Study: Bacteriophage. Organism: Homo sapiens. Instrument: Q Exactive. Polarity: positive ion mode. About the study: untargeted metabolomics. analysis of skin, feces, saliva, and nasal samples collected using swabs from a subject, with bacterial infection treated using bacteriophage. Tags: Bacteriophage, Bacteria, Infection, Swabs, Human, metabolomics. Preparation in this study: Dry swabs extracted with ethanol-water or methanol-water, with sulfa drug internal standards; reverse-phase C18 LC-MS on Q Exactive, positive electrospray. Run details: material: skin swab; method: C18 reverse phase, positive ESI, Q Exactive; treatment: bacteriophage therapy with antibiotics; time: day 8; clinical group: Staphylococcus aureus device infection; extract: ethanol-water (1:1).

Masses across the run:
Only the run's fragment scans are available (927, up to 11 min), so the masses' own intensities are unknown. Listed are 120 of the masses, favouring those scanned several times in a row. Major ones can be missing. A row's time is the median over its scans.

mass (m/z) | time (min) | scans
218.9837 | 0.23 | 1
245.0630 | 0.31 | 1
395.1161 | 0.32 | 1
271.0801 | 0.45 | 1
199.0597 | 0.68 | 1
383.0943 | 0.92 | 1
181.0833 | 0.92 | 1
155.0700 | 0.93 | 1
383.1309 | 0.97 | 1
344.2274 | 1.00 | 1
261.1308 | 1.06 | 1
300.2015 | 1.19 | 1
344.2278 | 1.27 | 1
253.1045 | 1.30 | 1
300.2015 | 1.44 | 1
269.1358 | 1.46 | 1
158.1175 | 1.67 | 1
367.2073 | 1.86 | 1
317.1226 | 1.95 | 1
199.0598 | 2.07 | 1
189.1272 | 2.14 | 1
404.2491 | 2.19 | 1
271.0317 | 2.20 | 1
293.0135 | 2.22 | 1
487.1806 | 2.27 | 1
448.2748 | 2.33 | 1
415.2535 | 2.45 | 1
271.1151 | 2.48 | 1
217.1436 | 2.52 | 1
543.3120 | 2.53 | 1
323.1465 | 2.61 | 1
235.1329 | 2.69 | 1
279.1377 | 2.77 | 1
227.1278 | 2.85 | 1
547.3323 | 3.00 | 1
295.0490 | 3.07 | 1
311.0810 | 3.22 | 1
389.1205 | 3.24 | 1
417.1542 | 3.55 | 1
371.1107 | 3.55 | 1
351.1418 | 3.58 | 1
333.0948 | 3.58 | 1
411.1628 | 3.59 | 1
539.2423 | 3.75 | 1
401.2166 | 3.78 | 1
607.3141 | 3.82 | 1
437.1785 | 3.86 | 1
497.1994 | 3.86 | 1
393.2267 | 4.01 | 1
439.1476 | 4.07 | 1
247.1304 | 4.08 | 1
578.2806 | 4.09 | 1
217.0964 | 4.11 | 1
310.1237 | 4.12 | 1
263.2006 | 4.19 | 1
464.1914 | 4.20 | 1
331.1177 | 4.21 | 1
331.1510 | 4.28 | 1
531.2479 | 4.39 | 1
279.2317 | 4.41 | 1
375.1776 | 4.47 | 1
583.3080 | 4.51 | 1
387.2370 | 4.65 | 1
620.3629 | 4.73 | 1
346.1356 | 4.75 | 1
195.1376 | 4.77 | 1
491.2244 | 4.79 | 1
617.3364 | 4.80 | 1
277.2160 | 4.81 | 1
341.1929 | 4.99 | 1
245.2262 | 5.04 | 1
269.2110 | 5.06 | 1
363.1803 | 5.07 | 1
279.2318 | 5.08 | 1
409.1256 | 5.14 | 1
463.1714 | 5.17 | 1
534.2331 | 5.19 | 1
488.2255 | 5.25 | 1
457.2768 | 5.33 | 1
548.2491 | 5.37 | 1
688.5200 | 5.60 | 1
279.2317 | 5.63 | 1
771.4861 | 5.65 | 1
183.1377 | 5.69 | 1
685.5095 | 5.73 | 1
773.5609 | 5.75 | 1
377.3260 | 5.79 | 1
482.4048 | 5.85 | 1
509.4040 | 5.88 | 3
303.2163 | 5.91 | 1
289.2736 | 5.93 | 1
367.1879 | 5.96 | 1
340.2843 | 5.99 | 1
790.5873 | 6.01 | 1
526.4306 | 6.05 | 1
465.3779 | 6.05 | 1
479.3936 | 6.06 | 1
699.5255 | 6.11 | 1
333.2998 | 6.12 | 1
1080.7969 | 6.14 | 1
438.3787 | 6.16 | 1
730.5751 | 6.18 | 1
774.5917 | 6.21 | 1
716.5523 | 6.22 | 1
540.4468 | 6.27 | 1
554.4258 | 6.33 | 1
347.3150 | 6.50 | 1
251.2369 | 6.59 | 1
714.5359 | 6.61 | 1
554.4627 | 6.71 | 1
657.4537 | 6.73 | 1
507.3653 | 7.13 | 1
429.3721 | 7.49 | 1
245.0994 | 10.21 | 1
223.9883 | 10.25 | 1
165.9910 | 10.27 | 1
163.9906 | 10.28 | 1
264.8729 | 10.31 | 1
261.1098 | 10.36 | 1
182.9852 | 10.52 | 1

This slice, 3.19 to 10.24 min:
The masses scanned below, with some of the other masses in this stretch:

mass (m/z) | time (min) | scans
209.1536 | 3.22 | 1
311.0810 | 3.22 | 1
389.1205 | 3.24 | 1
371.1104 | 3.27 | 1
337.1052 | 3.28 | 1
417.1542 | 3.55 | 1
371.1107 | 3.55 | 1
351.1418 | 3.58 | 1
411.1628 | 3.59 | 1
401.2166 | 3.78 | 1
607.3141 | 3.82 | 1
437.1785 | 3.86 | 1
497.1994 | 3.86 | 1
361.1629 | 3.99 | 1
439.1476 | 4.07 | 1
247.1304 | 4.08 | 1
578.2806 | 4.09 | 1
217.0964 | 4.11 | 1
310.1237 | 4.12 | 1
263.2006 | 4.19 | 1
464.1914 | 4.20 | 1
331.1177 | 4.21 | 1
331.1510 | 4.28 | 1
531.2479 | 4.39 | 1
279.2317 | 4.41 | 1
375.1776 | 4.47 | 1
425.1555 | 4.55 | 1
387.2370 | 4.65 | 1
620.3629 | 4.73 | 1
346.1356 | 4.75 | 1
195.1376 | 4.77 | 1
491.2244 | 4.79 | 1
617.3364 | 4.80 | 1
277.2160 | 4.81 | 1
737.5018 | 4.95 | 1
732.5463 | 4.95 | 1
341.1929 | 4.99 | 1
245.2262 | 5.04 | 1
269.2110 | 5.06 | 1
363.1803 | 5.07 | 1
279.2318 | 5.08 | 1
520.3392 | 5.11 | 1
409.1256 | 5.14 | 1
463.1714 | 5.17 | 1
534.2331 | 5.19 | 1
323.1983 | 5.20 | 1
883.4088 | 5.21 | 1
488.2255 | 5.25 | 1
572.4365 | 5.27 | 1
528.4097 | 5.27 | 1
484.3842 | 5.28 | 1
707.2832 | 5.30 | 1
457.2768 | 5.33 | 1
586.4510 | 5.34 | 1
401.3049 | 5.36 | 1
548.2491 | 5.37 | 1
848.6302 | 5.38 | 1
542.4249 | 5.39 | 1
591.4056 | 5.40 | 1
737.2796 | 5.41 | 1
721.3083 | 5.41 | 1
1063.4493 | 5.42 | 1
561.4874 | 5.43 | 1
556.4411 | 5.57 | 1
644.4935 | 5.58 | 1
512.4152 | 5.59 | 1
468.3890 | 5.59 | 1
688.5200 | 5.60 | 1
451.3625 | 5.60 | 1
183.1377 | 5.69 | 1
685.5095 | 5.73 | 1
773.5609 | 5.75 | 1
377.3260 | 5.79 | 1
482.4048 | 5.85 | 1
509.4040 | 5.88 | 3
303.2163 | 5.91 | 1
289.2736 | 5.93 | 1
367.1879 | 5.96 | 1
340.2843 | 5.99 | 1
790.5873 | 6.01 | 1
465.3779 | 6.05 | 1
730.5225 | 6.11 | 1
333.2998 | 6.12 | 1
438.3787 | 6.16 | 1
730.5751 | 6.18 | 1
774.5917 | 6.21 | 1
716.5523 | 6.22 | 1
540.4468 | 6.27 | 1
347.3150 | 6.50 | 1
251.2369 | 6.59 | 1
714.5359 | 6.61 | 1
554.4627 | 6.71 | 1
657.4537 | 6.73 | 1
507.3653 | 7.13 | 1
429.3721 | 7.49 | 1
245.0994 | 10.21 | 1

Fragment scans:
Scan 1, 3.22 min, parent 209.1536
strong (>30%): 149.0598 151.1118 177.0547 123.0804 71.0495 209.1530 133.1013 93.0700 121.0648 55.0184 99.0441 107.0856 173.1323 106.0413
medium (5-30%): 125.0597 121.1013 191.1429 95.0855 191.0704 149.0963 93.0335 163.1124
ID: The ion is C13H21O2+.
Peaks:
- 55.0184 = C3H3O+
- 71.0495 = C4H7O+
- 93.0335 = C6H5O+
- 93.0700 = C7H9+
- 95.0855 = C7H11+
- 99.0441 = C5H7O2+
- 106.0413 = C7H6O+•
- 107.0856 = C8H11+
- 121.0648 = C8H9O+ loss of C5H12O
- 121.1013 = C9H13+ loss of C4H8O2
- 123.0804 = C8H11O+ loss of C5H10O
- 125.0597 = C7H9O2+ loss of C6H12
- 133.1013 = C10H13+ loss of C3H8O2
- 149.0963 = C10H13O+ loss of C3H8O
- 151.1118 = C10H15O+ loss of C3H6O
- 163.1124 = C11H15O+ loss of C2H6O
- 173.1323 = C13H17+ loss of 2 H2O
- 191.1429 = C13H19O+ loss of H2O
- 209.1530 = precursor

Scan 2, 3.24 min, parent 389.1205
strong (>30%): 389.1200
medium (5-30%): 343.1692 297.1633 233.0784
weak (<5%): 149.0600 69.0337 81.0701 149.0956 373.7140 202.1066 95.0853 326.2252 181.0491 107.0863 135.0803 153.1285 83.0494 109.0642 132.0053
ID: Best ion formula, uncertain: C18H22NaO8+. A better scan would help confirm this.
Peaks:
- 69.0337 = C4H5O+
- 81.0701 = C6H9+
- 83.0494 = C5H7O+
- 95.0853 = C7H11+
- 107.0863 = C8H11+
- 109.0642 = C7H9O+
- 135.0803 = C9H11O+
- 149.0600 = C9H9O2+
- 149.0956 = C10H13O+
- 181.0491 = C9H9O4+
- 233.0784 = C11H14NaO4+
- 389.1200 = precursor

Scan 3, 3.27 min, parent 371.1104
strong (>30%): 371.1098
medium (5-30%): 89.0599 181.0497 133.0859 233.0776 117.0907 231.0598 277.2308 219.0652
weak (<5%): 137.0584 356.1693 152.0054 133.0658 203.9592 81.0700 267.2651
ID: Likely formula C18H20O7 ([M+Na]+, ion C18H20NaO7+). A better scan would help confirm this.
Peaks:
- 81.0700 = C6H9+
- 89.0599 = C4H9O2+
- 117.0907 = C6H13O2+
- 133.0658 = C9H9O+
- 133.0859 = C6H13O3+
- 181.0497 = C9H9O4+
- 219.0652 = C12H11O4+
- 233.0776 = C11H14NaO4+
- 371.1098 = precursor

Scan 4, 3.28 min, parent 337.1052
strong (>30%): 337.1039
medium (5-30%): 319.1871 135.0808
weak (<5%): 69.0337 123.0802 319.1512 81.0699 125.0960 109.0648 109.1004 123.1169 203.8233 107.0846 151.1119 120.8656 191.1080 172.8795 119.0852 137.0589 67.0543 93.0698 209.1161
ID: Likely formula C18H18O5 ([M+Na]+, ion C18H18NaO5+). This ion alone may not settle the call.
Peaks:
- 67.0543 = C5H7+
- 69.0337 = C4H5O+
- 81.0699 = C6H9+
- 93.0698 = C7H9+
- 107.0846 = C8H11+
- 109.0648 = C7H9O+
- 109.1004 = C8H13+
- 119.0852 = C9H11+
- 123.0802 = C8H11O+
- 125.0960 = C8H13O+
- 135.0808 = C9H11O+
- 137.0589 = C8H9O2+
- 151.1119 = C10H15O+
- 337.1039 = precursor

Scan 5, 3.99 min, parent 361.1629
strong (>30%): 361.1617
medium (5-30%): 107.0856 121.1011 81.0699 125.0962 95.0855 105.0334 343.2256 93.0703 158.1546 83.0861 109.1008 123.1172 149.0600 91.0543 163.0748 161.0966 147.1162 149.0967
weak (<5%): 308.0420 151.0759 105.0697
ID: Best ion formula, uncertain: C18H26NaO6+. A better scan would help confirm this.
Peaks:
- 81.0699 = C6H9+
- 83.0861 = C6H11+
- 91.0543 = C7H7+
- 93.0703 = C7H9+
- 95.0855 = C7H11+
- 105.0334 = C7H5O+
- 105.0697 = C8H9+
- 107.0856 = C8H11+
- 109.1008 = C8H13+
- 121.1011 = C9H13+
- 123.1172 = C9H15+
- 125.0962 = C8H13O+
- 147.1162 = C11H15+
- 149.0600 = C9H9O2+
- 149.0967 = C10H13O+
- 151.0759 = C9H11O2+
- 161.0966 = C11H13O+
- 163.0748 = C10H11O2+
- 361.1617 = precursor

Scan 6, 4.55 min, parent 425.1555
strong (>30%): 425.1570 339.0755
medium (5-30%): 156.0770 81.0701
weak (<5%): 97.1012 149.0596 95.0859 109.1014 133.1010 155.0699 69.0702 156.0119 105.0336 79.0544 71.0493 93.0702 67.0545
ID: Best ion formula, uncertain: C22H26NaO7+. A better scan would help confirm this.

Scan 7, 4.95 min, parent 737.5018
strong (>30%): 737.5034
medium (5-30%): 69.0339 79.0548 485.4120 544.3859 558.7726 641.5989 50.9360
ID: The ion is C36H74NaO13+. This ion alone may not settle the call.

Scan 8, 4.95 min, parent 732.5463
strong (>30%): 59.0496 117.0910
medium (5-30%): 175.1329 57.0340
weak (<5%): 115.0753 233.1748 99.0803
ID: C36H74O13, seen as [M+NH4]+; assigned to PPG (12), CC(O)COC(C)COC(C)COC(C)COC(C)COC(C)COC(C)COC(C)COC(C)COC(C)COC(C)COC(C)CO. Likely class: Organooxygen compounds.
Structure candidates for C36H74O13 [M+NH4]+, most likely first:
- PPG (12), CC(O)COC(C)COC(C)COC(C)COC(C)COC(C)COC(C)COC(C)COC(C)COC(C)COC(C)COC(C)CO: 0.95
- other: 0.05
Peaks:
- 57.0340 = C3H5O+
- 59.0496 = C3H7O+
- 115.0753 = C6H11O2+
- 117.0910 = C6H13O2+
- 175.1329 = C9H19O3+

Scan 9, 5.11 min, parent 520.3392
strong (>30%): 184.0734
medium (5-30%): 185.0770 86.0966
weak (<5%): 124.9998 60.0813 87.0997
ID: Probably LPC 18:2, C26H50NO7P, as [M+H]+.
Peaks:
- 86.0966 = C5H12N+
- 124.9998 = C2H6O4P+
- 184.0734 = C5H15NO4P+

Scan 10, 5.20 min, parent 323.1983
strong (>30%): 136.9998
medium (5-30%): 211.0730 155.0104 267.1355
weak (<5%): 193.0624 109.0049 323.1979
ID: [M+H]+ of C15H31O5P, probably butyl 3-dibutoxyphosphorylpropanoate, CCCCOC(=O)CCP(=O)(OCCCC)OCCCC. Likely class: Organic phosphonic acids and derivatives.
Structure candidates for C15H31O5P [M+H]+, most likely first:
- butyl 3-dibutoxyphosphorylpropanoate, CCCCOC(=O)CCP(=O)(OCCCC)OCCCC: 0.73
- other: 0.27
Peaks:
- 136.9998 = C3H6O4P+
- 155.0104 = C3H8O5P+
- 193.0624 = C7H14O4P+
- 211.0730 = C7H16O5P+
- 267.1355 = C11H24O5P+ loss of C4H8
- 323.1979 = precursor

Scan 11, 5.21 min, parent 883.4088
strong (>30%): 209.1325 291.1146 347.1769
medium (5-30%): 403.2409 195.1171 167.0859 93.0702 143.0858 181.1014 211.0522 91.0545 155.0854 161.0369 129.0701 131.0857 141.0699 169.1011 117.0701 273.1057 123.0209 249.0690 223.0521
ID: Fragments with one fitting formula: 169.1011 C13H13+, 167.0859 C13H11+, 155.0854 C12H11+, 143.0858 C11H11+, 141.0699 C11H9+, 131.0857 C10H11+, 129.0701 C10H9+, 117.0701 C9H9+, 93.0702 C7H9+, 91.0545 C7H7+. No formula scored well. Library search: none.

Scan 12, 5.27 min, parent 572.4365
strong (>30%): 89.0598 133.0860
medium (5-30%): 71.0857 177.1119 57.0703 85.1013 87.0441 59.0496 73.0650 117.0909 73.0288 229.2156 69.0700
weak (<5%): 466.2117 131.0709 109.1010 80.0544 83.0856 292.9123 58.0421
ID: Tentatively CCCCCCCCCCOCCOCCOCCOCCOCCOCCOCCOCCOCCO or a related isomer (C28H58O10, [M+NH4]+). Likely class: Organooxygen compounds.
Peaks:
- 57.0703 = C4H9+
- 59.0496 = C3H7O+
- 69.0700 = C5H9+
- 71.0857 = C5H11+
- 73.0288 = C3H5O2+
- 73.0650 = C4H9O+
- 83.0856 = C6H11+
- 85.1013 = C6H13+
- 87.0441 = C4H7O2+
- 89.0598 = C4H9O2+
- 109.1010 = C8H13+
- 117.0909 = C6H13O2+
- 131.0709 = C6H11O3+
- 133.0860 = C6H13O3+
- 177.1119 = C8H17O4+
- 229.2156 = C14H29O2+

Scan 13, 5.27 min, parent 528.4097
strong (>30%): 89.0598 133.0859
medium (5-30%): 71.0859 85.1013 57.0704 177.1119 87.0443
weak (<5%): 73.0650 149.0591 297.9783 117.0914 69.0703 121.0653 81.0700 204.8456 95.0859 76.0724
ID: Tentatively CCCCCCCCCCOCCOCCOCCOCCOCCOCCOCCOCCO or a related isomer (C26H54O9, [M+NH4]+). Likely class: Organooxygen compounds.
Peaks:
- 57.0704 = C4H9+
- 69.0703 = C5H9+
- 71.0859 = C5H11+
- 73.0650 = C4H9O+
- 81.0700 = C6H9+
- 85.1013 = C6H13+
- 87.0443 = C4H7O2+
- 89.0598 = C4H9O2+
- 117.0914 = C6H13O2+
- 121.0653 = C8H9O+
- 133.0859 = C6H13O3+
- 149.0591 = C9H9O2+
- 177.1119 = C8H17O4+

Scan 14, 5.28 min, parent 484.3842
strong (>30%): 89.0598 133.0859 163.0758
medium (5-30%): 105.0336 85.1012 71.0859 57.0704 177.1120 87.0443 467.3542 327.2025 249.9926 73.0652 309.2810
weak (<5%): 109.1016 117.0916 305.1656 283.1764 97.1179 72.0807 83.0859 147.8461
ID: Tentatively CCCCCCCCCCOCCOCCOCCOCCOCCOCCOCCO or a related isomer (C24H50O8, [M+NH4]+). Likely class: Organooxygen compounds.
Peaks:
- 57.0704 = C4H9+
- 71.0859 = C5H11+
- 73.0652 = C4H9O+
- 85.1012 = C6H13+
- 87.0443 = C4H7O2+
- 89.0598 = C4H9O2+
- 105.0336 = C7H5O+
- 109.1016 = C8H13+
- 117.0916 = C6H13O2+
- 133.0859 = C6H13O3+
- 163.0758 = C10H11O2+
- 177.1120 = C8H17O4+

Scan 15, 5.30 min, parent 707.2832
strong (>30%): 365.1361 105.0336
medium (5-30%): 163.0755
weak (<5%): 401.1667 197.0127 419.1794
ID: [2M+Na]+ of C20H22O5; best candidate, uncertain: Di(propylene glycol) dibenzoate, CC(COCC(C)OC(=O)c1ccccc1)OC(=O)c1ccccc1. This ion alone may not settle the call.
Peaks:
- 105.0336 = C7H5O+
- 163.0755 = C10H11O2+
- 365.1361 = C20H22NaO5+

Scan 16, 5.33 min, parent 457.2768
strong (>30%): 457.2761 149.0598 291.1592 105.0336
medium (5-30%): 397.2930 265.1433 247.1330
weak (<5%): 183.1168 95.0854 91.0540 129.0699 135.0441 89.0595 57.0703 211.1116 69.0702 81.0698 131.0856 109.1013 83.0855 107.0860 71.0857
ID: [M+Na]+ of C22H42O8; best candidate, uncertain: Bis[2-(2-butoxyethoxy)ethyl] hexandioate, CCCCOCCOCCOC(=O)CCCCC(=O)OCCOCCOCCCC. This ion alone may not settle the call.
Peaks:
- 57.0703 = C4H9+
- 69.0702 = C5H9+
- 71.0857 = C5H11+
- 81.0698 = C6H9+
- 83.0855 = C6H11+
- 89.0595 = C4H9O2+
- 91.0540 = C7H7+
- 95.0854 = C7H11+
- 105.0336 = C7H5O+
- 107.0860 = C8H11+
- 109.1013 = C8H13+
- 129.0699 = C10H9+
- 131.0856 = C10H11+
- 135.0441 = C8H7O2+
- 149.0598 = C9H9O2+
- 183.1168 = C14H15+
- 211.1116 = C15H15O+
- 247.1330 = C15H19O3+
- 457.2761 = precursor

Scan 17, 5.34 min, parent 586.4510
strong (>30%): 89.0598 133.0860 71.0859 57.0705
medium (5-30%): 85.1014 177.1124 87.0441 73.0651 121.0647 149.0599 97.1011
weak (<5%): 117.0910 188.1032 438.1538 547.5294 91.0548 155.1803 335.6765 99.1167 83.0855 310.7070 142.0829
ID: Tentatively CCCCCCCCCCCOCCOCCOCCOCCOCCOCCOCCOCCOCCO or a related isomer (C29H60O10, [M+NH4]+). Likely class: Organooxygen compounds.
Peaks:
- 57.0705 = C4H9+
- 71.0859 = C5H11+
- 73.0651 = C4H9O+
- 85.1014 = C6H13+
- 87.0441 = C4H7O2+
- 89.0598 = C4H9O2+
- 97.1011 = C7H13+
- 117.0910 = C6H13O2+
- 121.0647 = C8H9O+
- 133.0860 = C6H13O3+
- 149.0599 = C9H9O2+
- 177.1124 = C8H17O4+

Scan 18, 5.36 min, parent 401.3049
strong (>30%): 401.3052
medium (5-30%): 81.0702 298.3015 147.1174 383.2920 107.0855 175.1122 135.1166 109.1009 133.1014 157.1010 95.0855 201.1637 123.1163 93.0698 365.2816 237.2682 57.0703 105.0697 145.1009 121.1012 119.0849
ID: Likely formula C26H40O3 ([M+H]+, ion C26H41O3+).
Structure candidates for C26H40O3 [M+H]+, most likely first:
- Inecalcitol, CC(CC#CC(C)(C)O)C1CCC2C(=CC=C3CC(O)CC(O)C3)CCCC21C: 0.40
- C=C1C(=CC=CC2CCC(C)(C(C)CC#CC(C)(C)O)C2(C)C)CC(O)CC1O: 0.07
- C=C(C)COCC(C)C1CCC2C(=CC=C3CC(O)CC(O)C3=C)CCCC21C: 0.06
- other: 0.47
Peaks:
- 57.0703 = C4H9+
- 81.0702 = C6H9+
- 93.0698 = C7H9+
- 95.0855 = C7H11+
- 105.0697 = C8H9+
- 107.0855 = C8H11+
- 109.1009 = C8H13+
- 119.0849 = C9H11+
- 121.1012 = C9H13+
- 123.1163 = C9H15+
- 133.1014 = C10H13+
- 135.1166 = C10H15+
- 145.1009 = C11H13+
- 147.1174 = C11H15+
- 157.1010 = C12H13+
- 175.1122 = C12H15O+
- 201.1637 = C15H21+
- 401.3052 = precursor

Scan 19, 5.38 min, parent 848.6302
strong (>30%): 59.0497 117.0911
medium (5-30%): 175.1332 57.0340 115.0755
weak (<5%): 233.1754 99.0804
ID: [M+NH4]+ of C42H86O15, probably CC(O)COC(C)COC(C)COC(C)COC(C)COC(C)COC(C)COC(C)COC(C)COC(C)COC(C)COC(C)COC(C)COC(C)CO. Likely class: Organooxygen compounds.
Structure candidates for C42H86O15 [M+NH4]+, most likely first:
- CC(O)COC(C)COC(C)COC(C)COC(C)COC(C)COC(C)COC(C)COC(C)COC(C)COC(C)COC(C)COC(C)COC(C)CO: 0.78
- other: 0.22
Peaks:
- 57.0340 = C3H5O+
- 59.0497 = C3H7O+
- 115.0755 = C6H11O2+
- 117.0911 = C6H13O2+
- 175.1332 = C9H19O3+
- 233.1754 = C12H25O4+

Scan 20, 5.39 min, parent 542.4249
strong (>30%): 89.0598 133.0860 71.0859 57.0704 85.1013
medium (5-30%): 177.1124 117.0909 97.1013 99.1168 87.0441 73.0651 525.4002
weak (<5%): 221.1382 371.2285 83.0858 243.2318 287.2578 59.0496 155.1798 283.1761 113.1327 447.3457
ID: Tentatively CCCCCCCCCCCOCCOCCOCCOCCOCCOCCOCCOCCO or a related isomer (C27H56O9, [M+NH4]+). Likely class: Organooxygen compounds.
Peaks:
- 57.0704 = C4H9+
- 59.0496 = C3H7O+
- 71.0859 = C5H11+
- 73.0651 = C4H9O+
- 83.0858 = C6H11+
- 85.1013 = C6H13+
- 87.0441 = C4H7O2+
- 89.0598 = C4H9O2+
- 97.1013 = C7H13+
- 99.1168 = C7H15+
- 117.0909 = C6H13O2+
- 133.0860 = C6H13O3+
- 177.1124 = C8H17O4+
- 221.1382 = C10H21O5+
- 243.2318 = C15H31O2+
- 287.2578 = C17H35O3+
- 371.2285 = C16H35O9+
- 525.4002 = C27H57O9+ loss of NH3

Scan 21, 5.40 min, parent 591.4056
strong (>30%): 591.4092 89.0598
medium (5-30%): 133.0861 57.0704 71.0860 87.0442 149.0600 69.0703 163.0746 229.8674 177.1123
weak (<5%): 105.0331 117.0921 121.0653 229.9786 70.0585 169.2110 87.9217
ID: Elutes with scan 17, and the two masses fit one molecule, C29H60O10, as [M+NH4]+ there and [M+Na]+ here. That would make the ion C29H60NaO10+.
Peaks:
- 57.0704 = C4H9+
- 69.0703 = C5H9+
- 71.0860 = C5H11+
- 87.0442 = C4H7O2+
- 89.0598 = C4H9O2+
- 105.0331 = C7H5O+
- 121.0653 = C8H9O+
- 133.0861 = C6H13O3+
- 149.0600 = C9H9O2+
- 163.0746 = C10H11O2+
- 177.1123 = C8H17O4+
- 591.4092 = precursor

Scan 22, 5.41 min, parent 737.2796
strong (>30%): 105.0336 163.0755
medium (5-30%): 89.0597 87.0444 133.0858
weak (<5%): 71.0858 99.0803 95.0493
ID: Formula candidates: C39H45O14+ 0.81. If right, neutral C39H44O14, [M+H]+. Assuming C39H45O14+: assigned product ions: 163.0755 C10H11O2+, 133.0858 C6H13O3+, 105.0336 C7H5O+, 89.0597 C4H9O2+, 87.0444 C4H7O2+. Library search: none.

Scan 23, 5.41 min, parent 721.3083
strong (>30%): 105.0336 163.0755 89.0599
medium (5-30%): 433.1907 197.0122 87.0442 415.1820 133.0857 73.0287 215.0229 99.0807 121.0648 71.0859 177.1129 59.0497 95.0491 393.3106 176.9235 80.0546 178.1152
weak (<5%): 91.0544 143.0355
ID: Fragments with one fitting formula: 133.0857 C6H13O3+, 121.0648 C8H9O+, 99.0807 C6H11O+, 95.0491 C6H7O+, 89.0599 C4H9O2+, 87.0442 C4H7O2+, 73.0287 C3H5O2+, 71.0859 C5H11+. No formula scored well. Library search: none.

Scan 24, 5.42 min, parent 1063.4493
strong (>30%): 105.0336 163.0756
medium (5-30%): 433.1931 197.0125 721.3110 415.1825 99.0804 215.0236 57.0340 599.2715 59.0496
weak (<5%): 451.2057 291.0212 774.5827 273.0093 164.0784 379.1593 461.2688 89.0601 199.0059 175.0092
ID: Fragments with one fitting formula: 99.0804 C6H11O+, 59.0496 C3H7O+. No formula scored well. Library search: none.

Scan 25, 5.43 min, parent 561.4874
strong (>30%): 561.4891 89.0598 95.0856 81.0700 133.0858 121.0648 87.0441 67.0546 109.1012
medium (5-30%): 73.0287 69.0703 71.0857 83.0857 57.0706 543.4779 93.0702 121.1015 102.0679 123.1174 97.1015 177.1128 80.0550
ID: Best ion formula, uncertain: C36H65O4+.
Peaks:
- 57.0706 = C4H9+
- 67.0546 = C5H7+
- 69.0703 = C5H9+
- 71.0857 = C5H11+
- 73.0287 = C3H5O2+
- 81.0700 = C6H9+
- 83.0857 = C6H11+
- 87.0441 = C4H7O2+
- 93.0702 = C7H9+
- 95.0856 = C7H11+
- 97.1015 = C7H13+
- 109.1012 = C8H13+
- 121.0648 = C8H9O+
- 121.1015 = C9H13+
- 123.1174 = C9H15+
- 543.4779 = C36H63O3+ loss of H2O
- 561.4891 = precursor

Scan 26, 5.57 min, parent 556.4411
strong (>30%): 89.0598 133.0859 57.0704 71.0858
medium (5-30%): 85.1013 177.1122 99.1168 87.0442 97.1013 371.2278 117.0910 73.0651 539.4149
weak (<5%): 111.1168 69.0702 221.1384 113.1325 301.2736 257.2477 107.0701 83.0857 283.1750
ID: Likely Octaethylene glycol monododecyl ether, CCCCCCCCCCCCOCCOCCOCCOCCOCCOCCOCCOCCO or a close isomer (C28H58O9, [M+NH4]+). Likely class: Organooxygen compounds.
Peaks:
- 57.0704 = C4H9+
- 69.0702 = C5H9+
- 71.0858 = C5H11+
- 73.0651 = C4H9O+
- 85.1013 = C6H13+
- 87.0442 = C4H7O2+
- 89.0598 = C4H9O2+
- 97.1013 = C7H13+
- 99.1168 = C7H15+
- 111.1168 = C8H15+
- 117.0910 = C6H13O2+
- 133.0859 = C6H13O3+
- 177.1122 = C8H17O4+
- 371.2278 = C16H35O9+
- 539.4149 = C28H59O9+ loss of NH3

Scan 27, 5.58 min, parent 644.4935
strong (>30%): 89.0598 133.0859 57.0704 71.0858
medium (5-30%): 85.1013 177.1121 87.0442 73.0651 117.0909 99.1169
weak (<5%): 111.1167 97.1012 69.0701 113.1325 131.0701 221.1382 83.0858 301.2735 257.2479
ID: Tentatively CCCCCCCCCCCCOCCOCCOCCOCCOCCOCCOCCOCCOCCOCCO or a related isomer (C32H66O11, [M+NH4]+). Likely class: Organooxygen compounds.
Peaks:
- 57.0704 = C4H9+
- 69.0701 = C5H9+
- 71.0858 = C5H11+
- 73.0651 = C4H9O+
- 85.1013 = C6H13+
- 87.0442 = C4H7O2+
- 89.0598 = C4H9O2+
- 97.1012 = C7H13+
- 99.1169 = C7H15+
- 111.1167 = C8H15+
- 117.0909 = C6H13O2+
- 133.0859 = C6H13O3+
- 177.1121 = C8H17O4+

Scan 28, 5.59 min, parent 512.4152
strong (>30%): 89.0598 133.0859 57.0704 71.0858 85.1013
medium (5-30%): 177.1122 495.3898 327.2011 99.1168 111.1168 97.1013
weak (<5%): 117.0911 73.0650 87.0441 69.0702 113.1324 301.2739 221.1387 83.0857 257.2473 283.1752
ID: Tentatively Dodecylheptaglycol, CCCCCCCCCCCCOCCOCCOCCOCCOCCOCCOCCO or a related isomer (C26H54O8, [M+NH4]+). Likely class: Organooxygen compounds.
Peaks:
- 57.0704 = C4H9+
- 71.0858 = C5H11+
- 73.0650 = C4H9O+
- 85.1013 = C6H13+
- 89.0598 = C4H9O2+
- 97.1013 = C7H13+
- 99.1168 = C7H15+
- 111.1168 = C8H15+
- 117.0911 = C6H13O2+
- 133.0859 = C6H13O3+
- 177.1122 = C8H17O4+
- 327.2011 = C14H31O8+
- 495.3898 = C26H55O8+ loss of NH3

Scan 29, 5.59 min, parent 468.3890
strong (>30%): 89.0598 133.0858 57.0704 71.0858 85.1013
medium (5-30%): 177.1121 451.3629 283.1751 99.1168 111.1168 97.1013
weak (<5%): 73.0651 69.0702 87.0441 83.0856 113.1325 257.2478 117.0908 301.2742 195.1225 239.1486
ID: Tentatively Hexaethylene glycol monododecyl ether, CCCCCCCCCCCCOCCOCCOCCOCCOCCOCCO or a related isomer (C24H50O7, [M+NH4]+). Likely class: Organooxygen compounds.
Peaks:
- 57.0704 = C4H9+
- 71.0858 = C5H11+
- 85.1013 = C6H13+
- 97.1013 = C7H13+
- 99.1168 = C7H15+
- 111.1168 = C8H15+
- 283.1751 = C12H27O7+
- 451.3629 = C24H51O7+ loss of NH3

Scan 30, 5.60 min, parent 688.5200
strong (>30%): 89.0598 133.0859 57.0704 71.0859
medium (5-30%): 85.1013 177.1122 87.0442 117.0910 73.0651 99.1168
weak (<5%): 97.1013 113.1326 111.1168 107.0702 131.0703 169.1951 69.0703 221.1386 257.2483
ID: Tentatively CCCCCCCCCCCCOCCOCCOCCOCCOCCOCCOCCOCCOCCOCCOCCO or a related isomer (C34H70O12, [M+NH4]+). Likely class: Organooxygen compounds.
Peaks:
- 57.0704 = C4H9+
- 71.0859 = C5H11+
- 73.0651 = C4H9O+
- 85.1013 = C6H13+
- 87.0442 = C4H7O2+
- 89.0598 = C4H9O2+
- 97.1013 = C7H13+
- 99.1168 = C7H15+
- 117.0910 = C6H13O2+
- 133.0859 = C6H13O3+
- 177.1122 = C8H17O4+

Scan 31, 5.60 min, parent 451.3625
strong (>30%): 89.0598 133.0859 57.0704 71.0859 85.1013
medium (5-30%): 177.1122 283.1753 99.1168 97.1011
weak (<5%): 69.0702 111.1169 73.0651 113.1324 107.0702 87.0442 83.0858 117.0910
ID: Appears at about the same time as scan 29, and the two masses fit one molecule, C24H50O7, as [M+NH4]+ there and [M+H]+ here. Tentatively Hexaethylene glycol monododecyl ether, CCCCCCCCCCCCOCCOCCOCCOCCOCCOCCO or a related isomer (C24H50O7, [M+H]+). Likely class: Organooxygen compounds.
Peaks:
- 57.0704 = C4H9+
- 69.0702 = C5H9+
- 71.0859 = C5H11+
- 85.1013 = C6H13+
- 97.1011 = C7H13+
- 99.1168 = C7H15+
- 283.1753 = C12H27O7+

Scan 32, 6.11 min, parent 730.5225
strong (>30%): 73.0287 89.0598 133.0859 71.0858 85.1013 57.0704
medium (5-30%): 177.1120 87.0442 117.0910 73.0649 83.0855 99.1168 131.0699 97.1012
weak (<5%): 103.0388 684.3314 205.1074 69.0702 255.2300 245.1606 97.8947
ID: Fragments with one fitting formula: 133.0859 C6H13O3+, 131.0699 C6H11O3+, 117.0910 C6H13O2+, 99.1168 C7H15+, 97.1012 C7H13+, 89.0598 C4H9O2+, 87.0442 C4H7O2+, 85.1013 C6H13+, 83.0855 C6H11+, 73.0649 C4H9O+, 73.0287 C3H5O2+, 71.0858 C5H11+, 57.0704 C4H9+. Formula candidates: C36H77NO11P+ 0.25. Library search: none.

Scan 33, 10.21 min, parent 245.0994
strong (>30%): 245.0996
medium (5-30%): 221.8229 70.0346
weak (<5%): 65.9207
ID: Best ion formula, uncertain: C9H18NaO6+. This ion alone may not settle the call.

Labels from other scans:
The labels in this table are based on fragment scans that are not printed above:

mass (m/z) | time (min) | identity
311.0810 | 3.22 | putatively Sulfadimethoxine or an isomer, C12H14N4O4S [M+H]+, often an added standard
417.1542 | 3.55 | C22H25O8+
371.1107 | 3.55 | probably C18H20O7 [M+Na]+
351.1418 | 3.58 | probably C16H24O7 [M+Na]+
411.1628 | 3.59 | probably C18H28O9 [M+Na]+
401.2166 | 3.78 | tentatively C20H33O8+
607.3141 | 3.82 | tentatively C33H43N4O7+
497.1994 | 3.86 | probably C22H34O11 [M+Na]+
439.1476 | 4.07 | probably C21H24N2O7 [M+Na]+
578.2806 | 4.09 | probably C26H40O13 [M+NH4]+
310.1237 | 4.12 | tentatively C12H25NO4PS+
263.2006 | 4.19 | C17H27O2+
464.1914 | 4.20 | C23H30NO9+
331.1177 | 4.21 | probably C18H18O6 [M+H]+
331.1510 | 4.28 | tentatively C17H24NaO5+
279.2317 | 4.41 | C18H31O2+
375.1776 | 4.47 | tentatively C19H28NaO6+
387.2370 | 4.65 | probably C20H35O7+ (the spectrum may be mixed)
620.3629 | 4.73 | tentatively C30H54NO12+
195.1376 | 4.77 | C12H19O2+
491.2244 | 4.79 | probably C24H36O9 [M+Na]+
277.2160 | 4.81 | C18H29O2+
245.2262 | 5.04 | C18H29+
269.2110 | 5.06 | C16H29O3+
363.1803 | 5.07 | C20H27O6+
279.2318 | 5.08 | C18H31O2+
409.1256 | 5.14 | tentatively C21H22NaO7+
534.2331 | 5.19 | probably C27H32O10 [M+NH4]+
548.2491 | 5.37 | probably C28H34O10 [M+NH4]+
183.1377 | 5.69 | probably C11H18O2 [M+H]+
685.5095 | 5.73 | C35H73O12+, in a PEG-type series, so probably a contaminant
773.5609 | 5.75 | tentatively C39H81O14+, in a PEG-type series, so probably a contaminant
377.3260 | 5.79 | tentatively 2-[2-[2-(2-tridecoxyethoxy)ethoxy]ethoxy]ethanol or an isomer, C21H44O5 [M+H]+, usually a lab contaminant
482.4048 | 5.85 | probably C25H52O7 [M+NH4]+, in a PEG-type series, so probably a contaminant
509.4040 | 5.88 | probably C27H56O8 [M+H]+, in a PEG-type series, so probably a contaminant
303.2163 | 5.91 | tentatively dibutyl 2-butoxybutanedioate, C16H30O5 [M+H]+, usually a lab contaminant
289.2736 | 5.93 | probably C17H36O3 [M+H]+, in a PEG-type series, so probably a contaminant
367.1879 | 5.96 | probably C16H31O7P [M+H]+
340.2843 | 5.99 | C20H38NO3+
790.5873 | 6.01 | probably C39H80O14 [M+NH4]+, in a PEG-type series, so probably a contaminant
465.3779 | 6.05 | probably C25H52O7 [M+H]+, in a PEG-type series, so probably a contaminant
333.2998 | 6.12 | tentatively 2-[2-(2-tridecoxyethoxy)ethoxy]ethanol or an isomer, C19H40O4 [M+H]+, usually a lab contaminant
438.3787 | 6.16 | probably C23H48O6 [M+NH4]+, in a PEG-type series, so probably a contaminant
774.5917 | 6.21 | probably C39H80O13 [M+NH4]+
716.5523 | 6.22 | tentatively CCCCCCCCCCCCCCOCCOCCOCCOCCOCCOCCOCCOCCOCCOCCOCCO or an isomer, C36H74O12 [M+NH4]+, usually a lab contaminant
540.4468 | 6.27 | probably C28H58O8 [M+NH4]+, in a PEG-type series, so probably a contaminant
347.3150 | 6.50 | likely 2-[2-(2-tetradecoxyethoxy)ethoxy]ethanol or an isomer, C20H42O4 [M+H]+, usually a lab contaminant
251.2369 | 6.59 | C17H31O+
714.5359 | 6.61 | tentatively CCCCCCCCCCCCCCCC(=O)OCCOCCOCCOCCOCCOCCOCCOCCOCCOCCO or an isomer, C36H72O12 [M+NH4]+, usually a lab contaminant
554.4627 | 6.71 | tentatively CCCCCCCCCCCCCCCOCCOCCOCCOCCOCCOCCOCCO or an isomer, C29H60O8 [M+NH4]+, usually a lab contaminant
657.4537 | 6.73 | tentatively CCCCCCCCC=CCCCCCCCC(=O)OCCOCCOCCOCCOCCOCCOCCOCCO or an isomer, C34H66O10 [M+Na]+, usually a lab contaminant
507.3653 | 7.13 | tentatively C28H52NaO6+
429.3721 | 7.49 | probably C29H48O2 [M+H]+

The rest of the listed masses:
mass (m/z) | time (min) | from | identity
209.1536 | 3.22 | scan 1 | C13H21O2+
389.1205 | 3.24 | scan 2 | tentatively C18H22NaO8+
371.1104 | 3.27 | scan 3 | probably C18H20O7 [M+Na]+
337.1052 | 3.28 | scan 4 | probably C18H18O5 [M+Na]+
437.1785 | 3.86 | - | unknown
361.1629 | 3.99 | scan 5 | tentatively C18H26NaO6+
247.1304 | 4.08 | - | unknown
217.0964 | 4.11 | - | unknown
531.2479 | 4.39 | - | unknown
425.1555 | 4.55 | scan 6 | tentatively C22H26NaO7+
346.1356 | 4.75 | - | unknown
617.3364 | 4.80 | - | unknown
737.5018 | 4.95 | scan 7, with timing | probably [M+Na]+ of the molecule that gives 732.5463 (PPG (12)), usually a lab contaminant
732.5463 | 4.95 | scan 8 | PPG (12), C36H74O13 [M+NH4]+, usually a lab contaminant
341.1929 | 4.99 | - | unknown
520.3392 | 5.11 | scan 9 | likely LPC 18:2, C26H50NO7P [M+H]+
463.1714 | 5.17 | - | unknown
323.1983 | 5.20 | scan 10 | likely butyl 3-dibutoxyphosphorylpropanoate, C15H31O5P [M+H]+, usually a lab contaminant
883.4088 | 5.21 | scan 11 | unknown
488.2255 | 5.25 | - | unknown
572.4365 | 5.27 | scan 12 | tentatively CCCCCCCCCCOCCOCCOCCOCCOCCOCCOCCOCCOCCO or an isomer, C28H58O10 [M+NH4]+, usually a lab contaminant
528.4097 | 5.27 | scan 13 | tentatively CCCCCCCCCCOCCOCCOCCOCCOCCOCCOCCOCCO or an isomer, C26H54O9 [M+NH4]+, usually a lab contaminant
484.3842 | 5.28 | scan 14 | tentatively CCCCCCCCCCOCCOCCOCCOCCOCCOCCOCCO or an isomer, C24H50O8 [M+NH4]+, usually a lab contaminant
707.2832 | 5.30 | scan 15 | tentatively Di(propylene glycol) dibenzoate, C20H22O5 [2M+Na]+, usually a lab contaminant
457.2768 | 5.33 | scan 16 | tentatively Bis[2-(2-butoxyethoxy)ethyl] hexandioate, C22H42O8 [M+Na]+, usually a lab contaminant
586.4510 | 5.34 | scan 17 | tentatively CCCCCCCCCCCOCCOCCOCCOCCOCCOCCOCCOCCOCCO or an isomer, C29H60O10 [M+NH4]+, usually a lab contaminant
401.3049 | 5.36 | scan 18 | probably C26H40O3 [M+H]+
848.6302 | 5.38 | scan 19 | likely CC(O)COC(C)COC(C)COC(C)COC(C)COC(C)COC(C)COC(C)COC(C)COC(C)COC(C)COC(C)COC(C)COC(C)CO, C42H86O15 [M+NH4]+, usually a lab contaminant
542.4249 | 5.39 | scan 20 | tentatively CCCCCCCCCCCOCCOCCOCCOCCOCCOCCOCCOCCO or an isomer, C27H56O9 [M+NH4]+, usually a lab contaminant
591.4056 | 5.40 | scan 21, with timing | probably [M+Na]+ of the molecule that gives 586.4510 (tentatively CCCCCCCCCCCOCCOCCOCCOCCOCCOCCOCCOCCOCCO or an isomer), usually a lab contaminant
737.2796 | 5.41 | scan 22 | unknown
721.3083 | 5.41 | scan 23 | unknown
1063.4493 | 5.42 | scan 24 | unknown
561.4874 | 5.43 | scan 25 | tentatively C36H65O4+
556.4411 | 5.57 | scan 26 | likely Octaethylene glycol monododecyl ether or an isomer, C28H58O9 [M+NH4]+, usually a lab contaminant
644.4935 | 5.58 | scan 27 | tentatively CCCCCCCCCCCCOCCOCCOCCOCCOCCOCCOCCOCCOCCOCCO or an isomer, C32H66O11 [M+NH4]+, usually a lab contaminant
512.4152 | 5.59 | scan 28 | tentatively Dodecylheptaglycol or an isomer, C26H54O8 [M+NH4]+, usually a lab contaminant
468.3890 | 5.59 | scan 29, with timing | probably [M+NH4]+ of the molecule that gives 451.3625 (tentatively Hexaethylene glycol monododecyl ether or an isomer), usually a lab contaminant
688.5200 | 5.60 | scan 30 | tentatively CCCCCCCCCCCCOCCOCCOCCOCCOCCOCCOCCOCCOCCOCCOCCO or an isomer, C34H70O12 [M+NH4]+, usually a lab contaminant
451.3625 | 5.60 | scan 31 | tentatively Hexaethylene glycol monododecyl ether or an isomer, C24H50O7 [M+H]+, usually a lab contaminant
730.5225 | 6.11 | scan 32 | unknown
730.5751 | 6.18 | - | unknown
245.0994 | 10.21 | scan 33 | tentatively C9H18NaO6+

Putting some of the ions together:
- At 4.95 min, 2 masses probably come from one molecule, PPG (12) (C36H74O13), usually a lab contaminant: 732.5463 [M+NH4]+ and 737.5018 [M+Na]+.
- At 5.34 min, 2 masses probably come from one molecule, tentatively CCCCCCCCCCCOCCOCCOCCOCCOCCOCCOCCOCCOCCO or an isomer (C29H60O10), usually a lab contaminant: 586.4510 [M+NH4]+ and 591.4056 [M+Na]+.
- At 5.60 min, 2 masses probably come from one molecule, tentatively Hexaethylene glycol monododecyl ether or an isomer (C24H50O7), usually a lab contaminant: 451.3625 [M+H]+ and 468.3890 [M+NH4]+.